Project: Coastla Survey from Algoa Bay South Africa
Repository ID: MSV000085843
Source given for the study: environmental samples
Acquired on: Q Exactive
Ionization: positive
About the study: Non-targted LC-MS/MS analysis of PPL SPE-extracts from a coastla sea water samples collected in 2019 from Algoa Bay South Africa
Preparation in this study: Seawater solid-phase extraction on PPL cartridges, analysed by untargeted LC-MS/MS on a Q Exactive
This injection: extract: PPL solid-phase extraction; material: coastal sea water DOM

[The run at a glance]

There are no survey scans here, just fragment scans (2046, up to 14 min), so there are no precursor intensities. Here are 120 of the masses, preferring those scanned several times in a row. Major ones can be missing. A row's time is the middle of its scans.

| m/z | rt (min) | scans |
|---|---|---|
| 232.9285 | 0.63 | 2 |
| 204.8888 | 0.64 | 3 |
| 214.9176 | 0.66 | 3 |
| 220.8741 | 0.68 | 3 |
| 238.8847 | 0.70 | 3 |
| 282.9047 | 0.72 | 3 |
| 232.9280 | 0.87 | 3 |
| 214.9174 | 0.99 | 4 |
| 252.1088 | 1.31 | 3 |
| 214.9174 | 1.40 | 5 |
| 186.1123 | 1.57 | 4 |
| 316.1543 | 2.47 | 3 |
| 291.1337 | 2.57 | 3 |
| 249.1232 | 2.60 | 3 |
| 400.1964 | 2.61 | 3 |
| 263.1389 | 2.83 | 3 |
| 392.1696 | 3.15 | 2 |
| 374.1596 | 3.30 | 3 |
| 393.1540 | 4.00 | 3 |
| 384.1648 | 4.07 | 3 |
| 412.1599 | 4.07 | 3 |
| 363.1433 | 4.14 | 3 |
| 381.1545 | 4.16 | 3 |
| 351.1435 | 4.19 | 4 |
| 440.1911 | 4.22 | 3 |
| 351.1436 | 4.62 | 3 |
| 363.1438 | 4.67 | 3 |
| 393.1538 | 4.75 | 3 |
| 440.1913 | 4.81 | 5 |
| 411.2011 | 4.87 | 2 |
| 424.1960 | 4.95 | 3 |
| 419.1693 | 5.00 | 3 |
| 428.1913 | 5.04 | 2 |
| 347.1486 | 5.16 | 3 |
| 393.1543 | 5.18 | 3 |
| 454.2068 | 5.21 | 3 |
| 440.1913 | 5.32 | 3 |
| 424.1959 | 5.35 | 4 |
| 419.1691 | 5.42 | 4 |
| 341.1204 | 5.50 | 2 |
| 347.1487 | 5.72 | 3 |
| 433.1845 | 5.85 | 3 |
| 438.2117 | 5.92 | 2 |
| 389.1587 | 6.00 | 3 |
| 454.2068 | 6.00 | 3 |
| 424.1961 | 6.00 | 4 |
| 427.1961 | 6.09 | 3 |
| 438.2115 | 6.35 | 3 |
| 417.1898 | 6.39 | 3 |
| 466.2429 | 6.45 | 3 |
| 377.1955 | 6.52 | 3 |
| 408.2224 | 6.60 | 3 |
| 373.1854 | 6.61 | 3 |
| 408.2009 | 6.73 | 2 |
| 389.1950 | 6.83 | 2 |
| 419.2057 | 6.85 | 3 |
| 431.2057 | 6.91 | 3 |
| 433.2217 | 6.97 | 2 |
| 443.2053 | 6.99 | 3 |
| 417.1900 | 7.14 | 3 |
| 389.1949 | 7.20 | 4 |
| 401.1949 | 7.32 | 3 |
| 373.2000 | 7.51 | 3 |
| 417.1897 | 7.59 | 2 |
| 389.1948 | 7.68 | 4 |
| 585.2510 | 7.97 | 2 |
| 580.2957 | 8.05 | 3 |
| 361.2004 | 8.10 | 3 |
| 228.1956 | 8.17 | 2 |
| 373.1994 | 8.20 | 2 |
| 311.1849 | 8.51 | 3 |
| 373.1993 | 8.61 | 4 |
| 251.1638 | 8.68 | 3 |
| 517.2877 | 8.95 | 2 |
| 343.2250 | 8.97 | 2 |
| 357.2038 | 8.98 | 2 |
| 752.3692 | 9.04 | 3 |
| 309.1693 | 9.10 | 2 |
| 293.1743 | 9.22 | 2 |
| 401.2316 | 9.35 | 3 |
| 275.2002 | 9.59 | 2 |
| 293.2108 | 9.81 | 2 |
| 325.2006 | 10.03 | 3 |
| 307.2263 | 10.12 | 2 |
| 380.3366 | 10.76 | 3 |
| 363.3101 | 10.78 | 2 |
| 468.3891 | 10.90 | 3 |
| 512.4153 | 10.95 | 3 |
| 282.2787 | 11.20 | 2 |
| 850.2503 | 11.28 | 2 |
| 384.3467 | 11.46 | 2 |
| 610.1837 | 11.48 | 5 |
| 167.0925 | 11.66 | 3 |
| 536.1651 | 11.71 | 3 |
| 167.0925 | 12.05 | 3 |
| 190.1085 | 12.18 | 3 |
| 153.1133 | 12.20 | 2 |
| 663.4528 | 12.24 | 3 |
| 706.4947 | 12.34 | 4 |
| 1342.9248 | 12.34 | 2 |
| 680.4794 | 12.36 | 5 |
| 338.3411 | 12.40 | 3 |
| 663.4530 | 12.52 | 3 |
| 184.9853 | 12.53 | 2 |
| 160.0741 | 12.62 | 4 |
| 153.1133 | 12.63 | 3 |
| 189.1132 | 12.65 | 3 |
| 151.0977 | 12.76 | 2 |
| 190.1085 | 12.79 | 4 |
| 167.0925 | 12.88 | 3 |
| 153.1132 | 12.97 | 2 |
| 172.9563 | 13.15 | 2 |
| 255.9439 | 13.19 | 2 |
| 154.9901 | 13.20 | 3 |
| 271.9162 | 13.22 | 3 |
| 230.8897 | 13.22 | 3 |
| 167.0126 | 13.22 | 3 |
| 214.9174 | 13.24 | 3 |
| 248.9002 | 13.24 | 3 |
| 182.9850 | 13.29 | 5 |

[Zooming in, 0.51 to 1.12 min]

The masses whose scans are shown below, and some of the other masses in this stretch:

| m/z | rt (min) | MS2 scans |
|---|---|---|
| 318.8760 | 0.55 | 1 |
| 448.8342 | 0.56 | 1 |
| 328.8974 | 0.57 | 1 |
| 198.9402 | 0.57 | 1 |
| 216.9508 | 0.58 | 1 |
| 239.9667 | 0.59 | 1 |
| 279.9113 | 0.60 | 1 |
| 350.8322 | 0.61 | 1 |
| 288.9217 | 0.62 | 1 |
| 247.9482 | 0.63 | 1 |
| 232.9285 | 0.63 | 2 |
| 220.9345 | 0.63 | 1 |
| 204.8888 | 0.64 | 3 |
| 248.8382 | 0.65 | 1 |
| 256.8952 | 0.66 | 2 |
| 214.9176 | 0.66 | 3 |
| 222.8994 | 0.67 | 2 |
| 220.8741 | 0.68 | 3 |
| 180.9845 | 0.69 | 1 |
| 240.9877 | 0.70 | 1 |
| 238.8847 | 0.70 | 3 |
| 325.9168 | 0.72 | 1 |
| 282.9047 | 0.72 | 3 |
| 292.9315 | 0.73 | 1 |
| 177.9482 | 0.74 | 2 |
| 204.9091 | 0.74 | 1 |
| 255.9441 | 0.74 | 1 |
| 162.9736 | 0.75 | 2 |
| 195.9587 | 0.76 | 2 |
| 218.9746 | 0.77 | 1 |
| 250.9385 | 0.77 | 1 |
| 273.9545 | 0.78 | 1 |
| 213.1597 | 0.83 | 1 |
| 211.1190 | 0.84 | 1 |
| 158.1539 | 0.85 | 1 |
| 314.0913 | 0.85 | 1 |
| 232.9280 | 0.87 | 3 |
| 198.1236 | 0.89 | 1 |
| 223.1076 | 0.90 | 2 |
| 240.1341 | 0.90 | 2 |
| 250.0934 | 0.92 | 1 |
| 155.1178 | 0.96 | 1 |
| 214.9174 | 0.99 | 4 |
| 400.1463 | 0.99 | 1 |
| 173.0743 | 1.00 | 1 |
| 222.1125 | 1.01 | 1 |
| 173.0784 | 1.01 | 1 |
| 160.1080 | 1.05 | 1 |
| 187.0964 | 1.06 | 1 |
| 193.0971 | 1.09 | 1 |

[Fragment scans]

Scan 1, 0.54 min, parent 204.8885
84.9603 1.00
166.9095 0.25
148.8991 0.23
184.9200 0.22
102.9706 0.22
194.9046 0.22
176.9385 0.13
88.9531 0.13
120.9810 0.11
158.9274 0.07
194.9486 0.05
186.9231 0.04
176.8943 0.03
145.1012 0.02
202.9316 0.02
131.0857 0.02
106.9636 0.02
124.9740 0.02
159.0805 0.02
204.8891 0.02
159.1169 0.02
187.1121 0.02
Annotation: Likely inorganic or metal-containing ion.

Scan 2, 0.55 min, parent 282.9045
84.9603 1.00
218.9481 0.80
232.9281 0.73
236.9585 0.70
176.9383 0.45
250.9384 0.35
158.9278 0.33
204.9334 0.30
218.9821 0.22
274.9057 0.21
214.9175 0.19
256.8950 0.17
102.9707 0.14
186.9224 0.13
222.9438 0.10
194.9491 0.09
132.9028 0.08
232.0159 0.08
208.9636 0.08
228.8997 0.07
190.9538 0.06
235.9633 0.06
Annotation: Likely inorganic or metal-containing ion.

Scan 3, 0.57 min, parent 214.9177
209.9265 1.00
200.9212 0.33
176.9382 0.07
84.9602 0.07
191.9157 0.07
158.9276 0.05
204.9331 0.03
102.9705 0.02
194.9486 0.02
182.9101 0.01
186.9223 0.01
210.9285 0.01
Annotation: Likely inorganic or metal-containing ion.

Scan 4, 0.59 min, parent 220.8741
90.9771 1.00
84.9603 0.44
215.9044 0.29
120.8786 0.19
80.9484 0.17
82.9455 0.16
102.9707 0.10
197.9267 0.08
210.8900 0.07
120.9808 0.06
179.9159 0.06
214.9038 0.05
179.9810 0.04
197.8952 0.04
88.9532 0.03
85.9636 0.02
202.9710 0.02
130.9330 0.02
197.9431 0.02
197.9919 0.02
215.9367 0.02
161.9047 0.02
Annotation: Likely inorganic or metal-containing ion.

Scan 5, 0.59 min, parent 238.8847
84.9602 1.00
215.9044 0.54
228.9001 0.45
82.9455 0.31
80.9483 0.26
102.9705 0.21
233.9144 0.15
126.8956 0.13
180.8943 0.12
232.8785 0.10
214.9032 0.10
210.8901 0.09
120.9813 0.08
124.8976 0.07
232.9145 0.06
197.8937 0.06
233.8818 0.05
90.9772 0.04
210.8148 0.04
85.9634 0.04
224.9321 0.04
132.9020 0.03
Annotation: Likely inorganic or metal-containing ion.

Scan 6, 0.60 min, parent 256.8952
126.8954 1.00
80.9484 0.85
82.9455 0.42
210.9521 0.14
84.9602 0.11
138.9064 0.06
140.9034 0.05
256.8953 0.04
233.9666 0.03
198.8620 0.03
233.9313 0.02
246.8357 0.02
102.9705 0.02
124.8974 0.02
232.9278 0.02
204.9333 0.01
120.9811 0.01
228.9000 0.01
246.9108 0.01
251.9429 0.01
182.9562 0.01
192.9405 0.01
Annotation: Likely inorganic or metal-containing ion.

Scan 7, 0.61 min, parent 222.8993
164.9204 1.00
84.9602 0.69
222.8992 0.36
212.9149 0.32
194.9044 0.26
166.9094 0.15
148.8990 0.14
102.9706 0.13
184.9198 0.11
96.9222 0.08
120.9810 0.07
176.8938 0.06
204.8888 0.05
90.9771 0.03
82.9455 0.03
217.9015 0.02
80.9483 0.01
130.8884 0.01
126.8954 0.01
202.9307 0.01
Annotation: Likely inorganic or metal-containing ion.

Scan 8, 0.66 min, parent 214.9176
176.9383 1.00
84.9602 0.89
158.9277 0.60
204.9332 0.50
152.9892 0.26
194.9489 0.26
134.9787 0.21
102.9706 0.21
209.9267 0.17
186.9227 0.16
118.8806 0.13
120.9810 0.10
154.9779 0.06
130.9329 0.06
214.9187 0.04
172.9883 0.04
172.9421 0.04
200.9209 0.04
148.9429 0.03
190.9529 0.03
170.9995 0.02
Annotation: Likely inorganic or metal-containing ion.

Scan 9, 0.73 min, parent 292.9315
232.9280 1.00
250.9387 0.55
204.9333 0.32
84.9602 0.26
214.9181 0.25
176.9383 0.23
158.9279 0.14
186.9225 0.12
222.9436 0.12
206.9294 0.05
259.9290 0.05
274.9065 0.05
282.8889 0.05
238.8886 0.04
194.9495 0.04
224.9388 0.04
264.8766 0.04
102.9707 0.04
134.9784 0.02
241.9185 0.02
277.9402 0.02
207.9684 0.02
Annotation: Likely inorganic or metal-containing ion.

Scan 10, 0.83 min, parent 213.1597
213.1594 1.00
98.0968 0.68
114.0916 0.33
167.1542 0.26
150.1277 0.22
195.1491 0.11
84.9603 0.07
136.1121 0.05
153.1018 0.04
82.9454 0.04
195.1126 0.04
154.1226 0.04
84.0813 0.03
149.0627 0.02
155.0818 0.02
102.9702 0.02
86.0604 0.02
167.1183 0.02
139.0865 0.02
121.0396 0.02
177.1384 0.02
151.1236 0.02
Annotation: The ion is C11H21N2O2+.
Fragment ions: 98.0968 = C6H12N+; 114.0916 = C6H12NO+; 136.1121 = C9H14N+; 150.1277 = C10H16N+; 153.1018 = C8H13N2O+; 154.1226 = C9H16NO+; 167.1542 = C10H19N2+; 195.1491 = C11H19N2O+; 213.1594 = C11H21N2O2+ (precursor)

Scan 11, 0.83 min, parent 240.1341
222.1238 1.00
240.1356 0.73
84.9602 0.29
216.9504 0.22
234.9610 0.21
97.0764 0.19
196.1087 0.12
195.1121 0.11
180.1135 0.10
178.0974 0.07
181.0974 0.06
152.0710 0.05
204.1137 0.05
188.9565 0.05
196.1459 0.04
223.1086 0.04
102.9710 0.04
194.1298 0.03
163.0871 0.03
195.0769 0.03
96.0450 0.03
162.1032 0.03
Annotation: Best ion formula, uncertain: C11H18N3O3+.
Fragment ions: 97.0764 = C5H9N2+; 152.0710 = C8H10NO2+; 178.0974 = C9H12N3O+; 180.1135 = C9H14N3O+; 181.0974 = C9H13N2O2+; 196.1087 = C9H14N3O2+; 204.1137 = C11H14N3O+; 222.1238 = C11H16N3O2+; 223.1086 = C11H15N2O3+; 240.1356 = C11H18N3O3+ (precursor)

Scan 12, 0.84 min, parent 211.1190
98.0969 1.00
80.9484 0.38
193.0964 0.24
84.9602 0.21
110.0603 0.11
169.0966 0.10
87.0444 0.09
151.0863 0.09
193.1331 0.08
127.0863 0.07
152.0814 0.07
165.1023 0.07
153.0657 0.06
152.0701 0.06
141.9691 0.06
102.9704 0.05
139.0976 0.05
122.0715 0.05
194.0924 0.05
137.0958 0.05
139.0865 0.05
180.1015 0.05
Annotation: Best ion formula, uncertain: C9H15N4O2+. This spectrum alone may not be enough to confirm it.
Chance of each structure for C9H14N4O2 [M+H]+: Cc1ncc(CNC(=O)C(C)O)c(N)n1 (in silico): 14%; something else: 86%
Fragment ions: 87.0444 = C4H7O2+; 98.0969 = C6H12N+; 110.0603 = C6H8NO+; 122.0715 = C6H8N3+; 127.0863 = C6H11N2O+; 139.0865 = C7H11N2O+; 139.0976 = C6H11N4+; 151.0863 = C8H11N2O+; 152.0701 = C8H10NO2+; 152.0814 = C7H10N3O+; 153.0657 = C7H9N2O2+; 169.0966 = C8H13N2O2+; 194.0924 = C9H12N3O2+

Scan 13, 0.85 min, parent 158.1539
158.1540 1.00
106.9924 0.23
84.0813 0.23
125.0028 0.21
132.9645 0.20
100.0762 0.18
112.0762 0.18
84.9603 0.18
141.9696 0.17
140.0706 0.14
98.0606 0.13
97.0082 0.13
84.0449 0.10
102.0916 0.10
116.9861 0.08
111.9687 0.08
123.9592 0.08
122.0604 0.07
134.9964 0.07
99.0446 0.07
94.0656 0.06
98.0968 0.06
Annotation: Best ion formula, uncertain: C9H20NO+.

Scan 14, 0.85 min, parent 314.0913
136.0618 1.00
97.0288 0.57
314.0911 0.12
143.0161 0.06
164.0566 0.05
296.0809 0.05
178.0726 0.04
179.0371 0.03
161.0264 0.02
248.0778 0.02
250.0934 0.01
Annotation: Neutral formula C11H15N5O4S ([M+H]+); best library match 5'-Deoxy-5'-(methylsulfinyl)adenosine, SMILES C1(n2cnc3c(N)ncnc32)OC(CS(C)=O)C(O)C1O. No standard was run, so an isomer is possible. (Nucleosides, nucleotides, and analogues > 5'-deoxyribonucleosides).
Fragment ions: 97.0288 = C5H5O2+; 136.0618 = C5H6N5+ protonated adenine; 143.0161 = C6H7O2S+; 164.0566 = C6H6N5O+; 178.0726 = C7H8N5O+; 314.0911 = C11H16N5O4S+ (precursor)

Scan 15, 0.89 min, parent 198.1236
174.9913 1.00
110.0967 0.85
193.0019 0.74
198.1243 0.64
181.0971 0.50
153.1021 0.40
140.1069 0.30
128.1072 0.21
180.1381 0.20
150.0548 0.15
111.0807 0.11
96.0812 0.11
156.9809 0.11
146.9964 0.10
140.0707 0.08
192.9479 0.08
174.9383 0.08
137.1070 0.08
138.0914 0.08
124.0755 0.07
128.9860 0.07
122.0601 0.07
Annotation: The ion is C9H16N3O2+.
Fragment ions: 96.0812 = C6H10N+; 110.0967 = C7H12N+; 111.0807 = C7H11O+; 122.0601 = C7H8NO+; 124.0755 = C7H10NO+; 128.1072 = C7H14NO+; 137.1070 = C8H13N2+; 138.0914 = C8H12NO+; 140.0707 = C7H10NO2+; 140.1069 = C8H14NO+; 153.1021 = C8H13N2O+; 181.0971 = C9H13N2O2+; 198.1243 = C9H16N3O2+ (precursor)

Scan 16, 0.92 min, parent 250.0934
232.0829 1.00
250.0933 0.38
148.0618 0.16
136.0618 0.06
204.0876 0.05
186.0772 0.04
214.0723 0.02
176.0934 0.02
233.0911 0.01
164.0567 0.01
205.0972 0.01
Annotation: Likely formula C10H11N5O3 ([M+H]+, ion C10H12N5O3+).
Chance of each structure for C10H11N5O3 [M+H]+: O=C(O)C(=CCNc1ncnc2nc[nH]c12)CO (in silico): 8%; 8,5'-Cyclo-2'-deoxyadenosine, Nc1ncnc2c1nc1n2C2CC(O)C(O2)C1O: 6%; something else: 86%
Fragment ions: 136.0618 = C5H6N5+; 148.0618 = C6H6N5+; 186.0772 = C9H8N5+; 204.0876 = C9H10N5O+; 232.0829 = C10H10N5O2+; 250.0933 = C10H12N5O3+ (precursor)

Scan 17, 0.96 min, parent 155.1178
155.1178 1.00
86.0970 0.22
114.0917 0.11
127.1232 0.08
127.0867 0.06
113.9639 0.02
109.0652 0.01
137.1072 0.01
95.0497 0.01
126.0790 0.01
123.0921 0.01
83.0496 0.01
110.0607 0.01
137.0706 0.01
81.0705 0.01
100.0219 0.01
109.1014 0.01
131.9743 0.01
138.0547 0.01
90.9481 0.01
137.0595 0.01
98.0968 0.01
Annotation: The ion is C8H15N2O+.
Fragment ions: 81.0705 = C6H9+; 83.0496 = C5H7O+; 86.0970 = C5H12N+; 95.0497 = C6H7O+; 109.0652 = C7H9O+; 110.0607 = C6H8NO+; 114.0917 = C6H12NO+; 123.0921 = C7H11N2+; 127.0867 = C6H11N2O+; 127.1232 = C7H15N2+; 137.1072 = C8H13N2+; 155.1178 = C8H15N2O+ (precursor)

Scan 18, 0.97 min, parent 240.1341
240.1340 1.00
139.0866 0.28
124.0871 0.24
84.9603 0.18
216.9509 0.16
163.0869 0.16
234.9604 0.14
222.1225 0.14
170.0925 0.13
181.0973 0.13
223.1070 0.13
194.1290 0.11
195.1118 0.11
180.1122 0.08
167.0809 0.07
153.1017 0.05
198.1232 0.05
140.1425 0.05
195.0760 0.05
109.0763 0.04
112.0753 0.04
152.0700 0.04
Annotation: The ion is C11H18N3O3+.
Fragment ions: 109.0763 = C6H9N2+; 112.0753 = C6H10NO+; 124.0871 = C6H10N3+; 139.0866 = C7H11N2O+; 152.0700 = C8H10NO2+; 153.1017 = C8H13N2O+; 163.0869 = C9H11N2O+; 167.0809 = C8H11N2O2+; 170.0925 = C7H12N3O2+; 181.0973 = C9H13N2O2+; 194.1290 = C10H16N3O+; 195.0760 = C9H11N2O3+; 198.1232 = C9H16N3O2+; 240.1340 = C11H18N3O3+ (precursor)

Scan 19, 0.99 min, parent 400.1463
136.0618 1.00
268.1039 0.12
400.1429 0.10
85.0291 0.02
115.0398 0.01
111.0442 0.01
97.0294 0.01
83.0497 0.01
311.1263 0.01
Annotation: [M+H]+ of C15H21N5O8; a weak lead is Nc1ncnc2c1ncn2C1OC(COC2OC(CO)C(O)C2O)C(O)C1O or something close to it. Class: Purine nucleosides.
Chance of each structure for C15H21N5O8 [M+H]+: Nc1ncnc2c1ncn2C1OC(COC2OC(CO)C(O)C2O)C(O)C1O: 34%; Nc1ncnc2c1ncn2C1OC(CO)C(OC2OC(CO)C(O)C2O)C1O: 18%; Nc1ncnc2c1ncn2C1OC(CO)C(O)C1OC1OC(CO)C(O)C1O: 11%; Nc1ncnc2c1ncn2C1OC(COC2OCC(O)C(O)C2O)C(O)C1O: 4%; OCC1OC(Nc2ncnc3c2ncn3C2OC(CO)C(O)C2O)C(O)C1O: 4%; something else: 29%
Fragment ions: 136.0618 = C5H6N5+; 268.1039 = C10H14N5O4+; 400.1429 = C15H22N5O8+ (precursor)

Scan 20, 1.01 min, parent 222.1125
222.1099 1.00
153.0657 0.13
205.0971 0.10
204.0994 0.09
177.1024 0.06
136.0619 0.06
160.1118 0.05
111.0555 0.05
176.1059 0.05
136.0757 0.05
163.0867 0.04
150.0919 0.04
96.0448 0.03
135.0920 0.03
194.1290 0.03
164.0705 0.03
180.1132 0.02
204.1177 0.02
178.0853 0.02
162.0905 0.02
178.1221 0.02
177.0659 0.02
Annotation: Precursor loses CO2 to 178.1221. Fragments with one fitting formula: 153.0657 C7H9N2O2+, 150.0919 C9H12NO+, 136.0757 C8H10NO+, 96.0448 C5H6NO+. Often a marker: 136.0757 (tyrosine immonium); isomers are possible.

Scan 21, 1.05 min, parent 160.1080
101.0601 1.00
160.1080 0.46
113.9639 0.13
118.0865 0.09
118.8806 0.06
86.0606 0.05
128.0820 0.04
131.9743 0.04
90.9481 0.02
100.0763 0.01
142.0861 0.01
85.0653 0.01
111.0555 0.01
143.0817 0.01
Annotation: Likely formula C6H13N3O2 ([M+H]+, ion C6H14N3O2+). Class: Carboxylic acids and derivatives.
Chance of each structure for C6H13N3O2 [M+H]+: Guanidinobutyric acid methyl ester, COC(=O)CCCNC(=N)N: 38%; delta-guanidinovaleric acid, N=C(N)NCCCCC(=O)O: 7%; something else: 55%
Fragment ions: 86.0606 = C4H8NO+; 101.0601 = C5H9O2+; 118.0865 = C5H12NO2+; 128.0820 = C5H10N3O+; 160.1080 = C6H14N3O2+ (precursor)

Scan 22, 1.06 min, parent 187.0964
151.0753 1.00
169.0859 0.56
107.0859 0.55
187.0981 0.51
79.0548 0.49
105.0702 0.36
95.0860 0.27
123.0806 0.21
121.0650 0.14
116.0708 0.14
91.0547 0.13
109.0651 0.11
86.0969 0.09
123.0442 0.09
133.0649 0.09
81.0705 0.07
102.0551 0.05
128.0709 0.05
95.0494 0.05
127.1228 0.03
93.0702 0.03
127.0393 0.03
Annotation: The ion is C9H15O4+.
Fragment ions: 79.0548 = C6H7+; 81.0705 = C6H9+; 91.0547 = C7H7+; 95.0494 = C6H7O+; 95.0860 = C7H11+; 105.0702 = C8H9+; 107.0859 = C8H11+; 109.0651 = C7H9O+; 121.0650 = C8H9O+; 123.0442 = C7H7O2+; 123.0806 = C8H11O+; 133.0649 = C9H9O+; 151.0753 = C9H11O2+; 169.0859 = C9H13O3+; 187.0981 = C9H15O4+ (precursor)

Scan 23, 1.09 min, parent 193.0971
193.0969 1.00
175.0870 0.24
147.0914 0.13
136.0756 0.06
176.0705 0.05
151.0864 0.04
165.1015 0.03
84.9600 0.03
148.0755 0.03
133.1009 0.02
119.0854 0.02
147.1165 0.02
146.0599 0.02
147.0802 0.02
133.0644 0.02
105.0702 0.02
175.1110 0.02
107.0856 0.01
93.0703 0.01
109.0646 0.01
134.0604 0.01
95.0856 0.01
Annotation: The ion is C10H13N2O2+.
Fragment ions: 93.0703 = C7H9+; 95.0856 = C7H11+; 105.0702 = C8H9+; 107.0856 = C8H11+; 109.0646 = C7H9O+; 119.0854 = C9H11+; 133.0644 = C9H9O+; 134.0604 = C8H8NO+; 136.0756 = C8H10NO+; 146.0599 = C9H8NO+; 147.0914 = C9H11N2+; 148.0755 = C9H10NO+; 151.0864 = C8H11N2O+; 175.0870 = C10H11N2O+; 176.0705 = C10H10NO2+; 193.0969 = C10H13N2O2+ (precursor)

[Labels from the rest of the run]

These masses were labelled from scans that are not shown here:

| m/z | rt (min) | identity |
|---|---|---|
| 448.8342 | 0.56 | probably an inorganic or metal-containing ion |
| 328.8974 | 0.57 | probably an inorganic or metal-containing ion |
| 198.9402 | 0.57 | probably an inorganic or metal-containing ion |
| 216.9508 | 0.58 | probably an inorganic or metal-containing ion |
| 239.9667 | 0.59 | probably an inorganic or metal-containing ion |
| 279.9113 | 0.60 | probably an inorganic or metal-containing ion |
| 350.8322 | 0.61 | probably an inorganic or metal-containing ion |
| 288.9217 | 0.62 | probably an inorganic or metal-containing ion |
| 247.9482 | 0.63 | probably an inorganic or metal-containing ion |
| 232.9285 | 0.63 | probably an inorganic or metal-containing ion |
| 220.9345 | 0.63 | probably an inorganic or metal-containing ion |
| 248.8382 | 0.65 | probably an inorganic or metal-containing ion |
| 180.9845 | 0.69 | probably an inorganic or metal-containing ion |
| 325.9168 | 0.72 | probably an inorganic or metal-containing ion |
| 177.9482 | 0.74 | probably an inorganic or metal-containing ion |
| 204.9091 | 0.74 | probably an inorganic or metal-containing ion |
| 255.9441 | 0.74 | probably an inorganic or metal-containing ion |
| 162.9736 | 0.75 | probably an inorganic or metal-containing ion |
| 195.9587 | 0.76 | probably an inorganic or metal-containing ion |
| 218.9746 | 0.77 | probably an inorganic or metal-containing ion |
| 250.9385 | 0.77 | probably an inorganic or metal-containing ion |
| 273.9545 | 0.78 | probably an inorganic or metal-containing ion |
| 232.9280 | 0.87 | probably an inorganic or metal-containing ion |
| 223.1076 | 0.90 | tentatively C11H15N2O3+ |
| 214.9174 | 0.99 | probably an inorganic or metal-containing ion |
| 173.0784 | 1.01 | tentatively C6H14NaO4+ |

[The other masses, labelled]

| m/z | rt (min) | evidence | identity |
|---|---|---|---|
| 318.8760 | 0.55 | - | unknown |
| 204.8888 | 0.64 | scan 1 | probably an inorganic or metal-containing ion |
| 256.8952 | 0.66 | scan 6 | probably an inorganic or metal-containing ion |
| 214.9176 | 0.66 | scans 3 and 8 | probably an inorganic or metal-containing ion |
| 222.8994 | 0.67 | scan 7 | probably an inorganic or metal-containing ion |
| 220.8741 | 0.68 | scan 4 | probably an inorganic or metal-containing ion |
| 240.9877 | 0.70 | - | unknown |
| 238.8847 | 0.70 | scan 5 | probably an inorganic or metal-containing ion |
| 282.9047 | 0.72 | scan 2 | probably an inorganic or metal-containing ion |
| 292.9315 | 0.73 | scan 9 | probably an inorganic or metal-containing ion |
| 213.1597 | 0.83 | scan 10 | C11H21N2O2+ |
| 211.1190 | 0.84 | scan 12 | tentatively C9H15N4O2+ |
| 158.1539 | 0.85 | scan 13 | tentatively C9H20NO+ |
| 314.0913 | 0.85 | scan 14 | putatively 5'-Deoxy-5'-(methylsulfinyl)adenosine, C11H15N5O4S [M+H]+ |
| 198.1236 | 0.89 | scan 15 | C9H16N3O2+ |
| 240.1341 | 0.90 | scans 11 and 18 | tentatively C11H18N3O3+ |
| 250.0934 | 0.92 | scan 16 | probably C10H11N5O3 [M+H]+ |
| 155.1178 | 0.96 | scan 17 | C8H15N2O+ |
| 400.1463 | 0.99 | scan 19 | tentatively Nc1ncnc2c1ncn2C1OC(COC2OC(CO)C(O)C2O)C(O)C1O or an isomer, C15H21N5O8 [M+H]+ |
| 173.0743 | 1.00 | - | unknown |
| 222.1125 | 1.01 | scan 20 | unknown |
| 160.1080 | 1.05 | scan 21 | probably C6H13N3O2 [M+H]+ |
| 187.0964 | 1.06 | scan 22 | C9H15O4+ |
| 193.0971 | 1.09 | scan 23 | C10H13N2O2+ |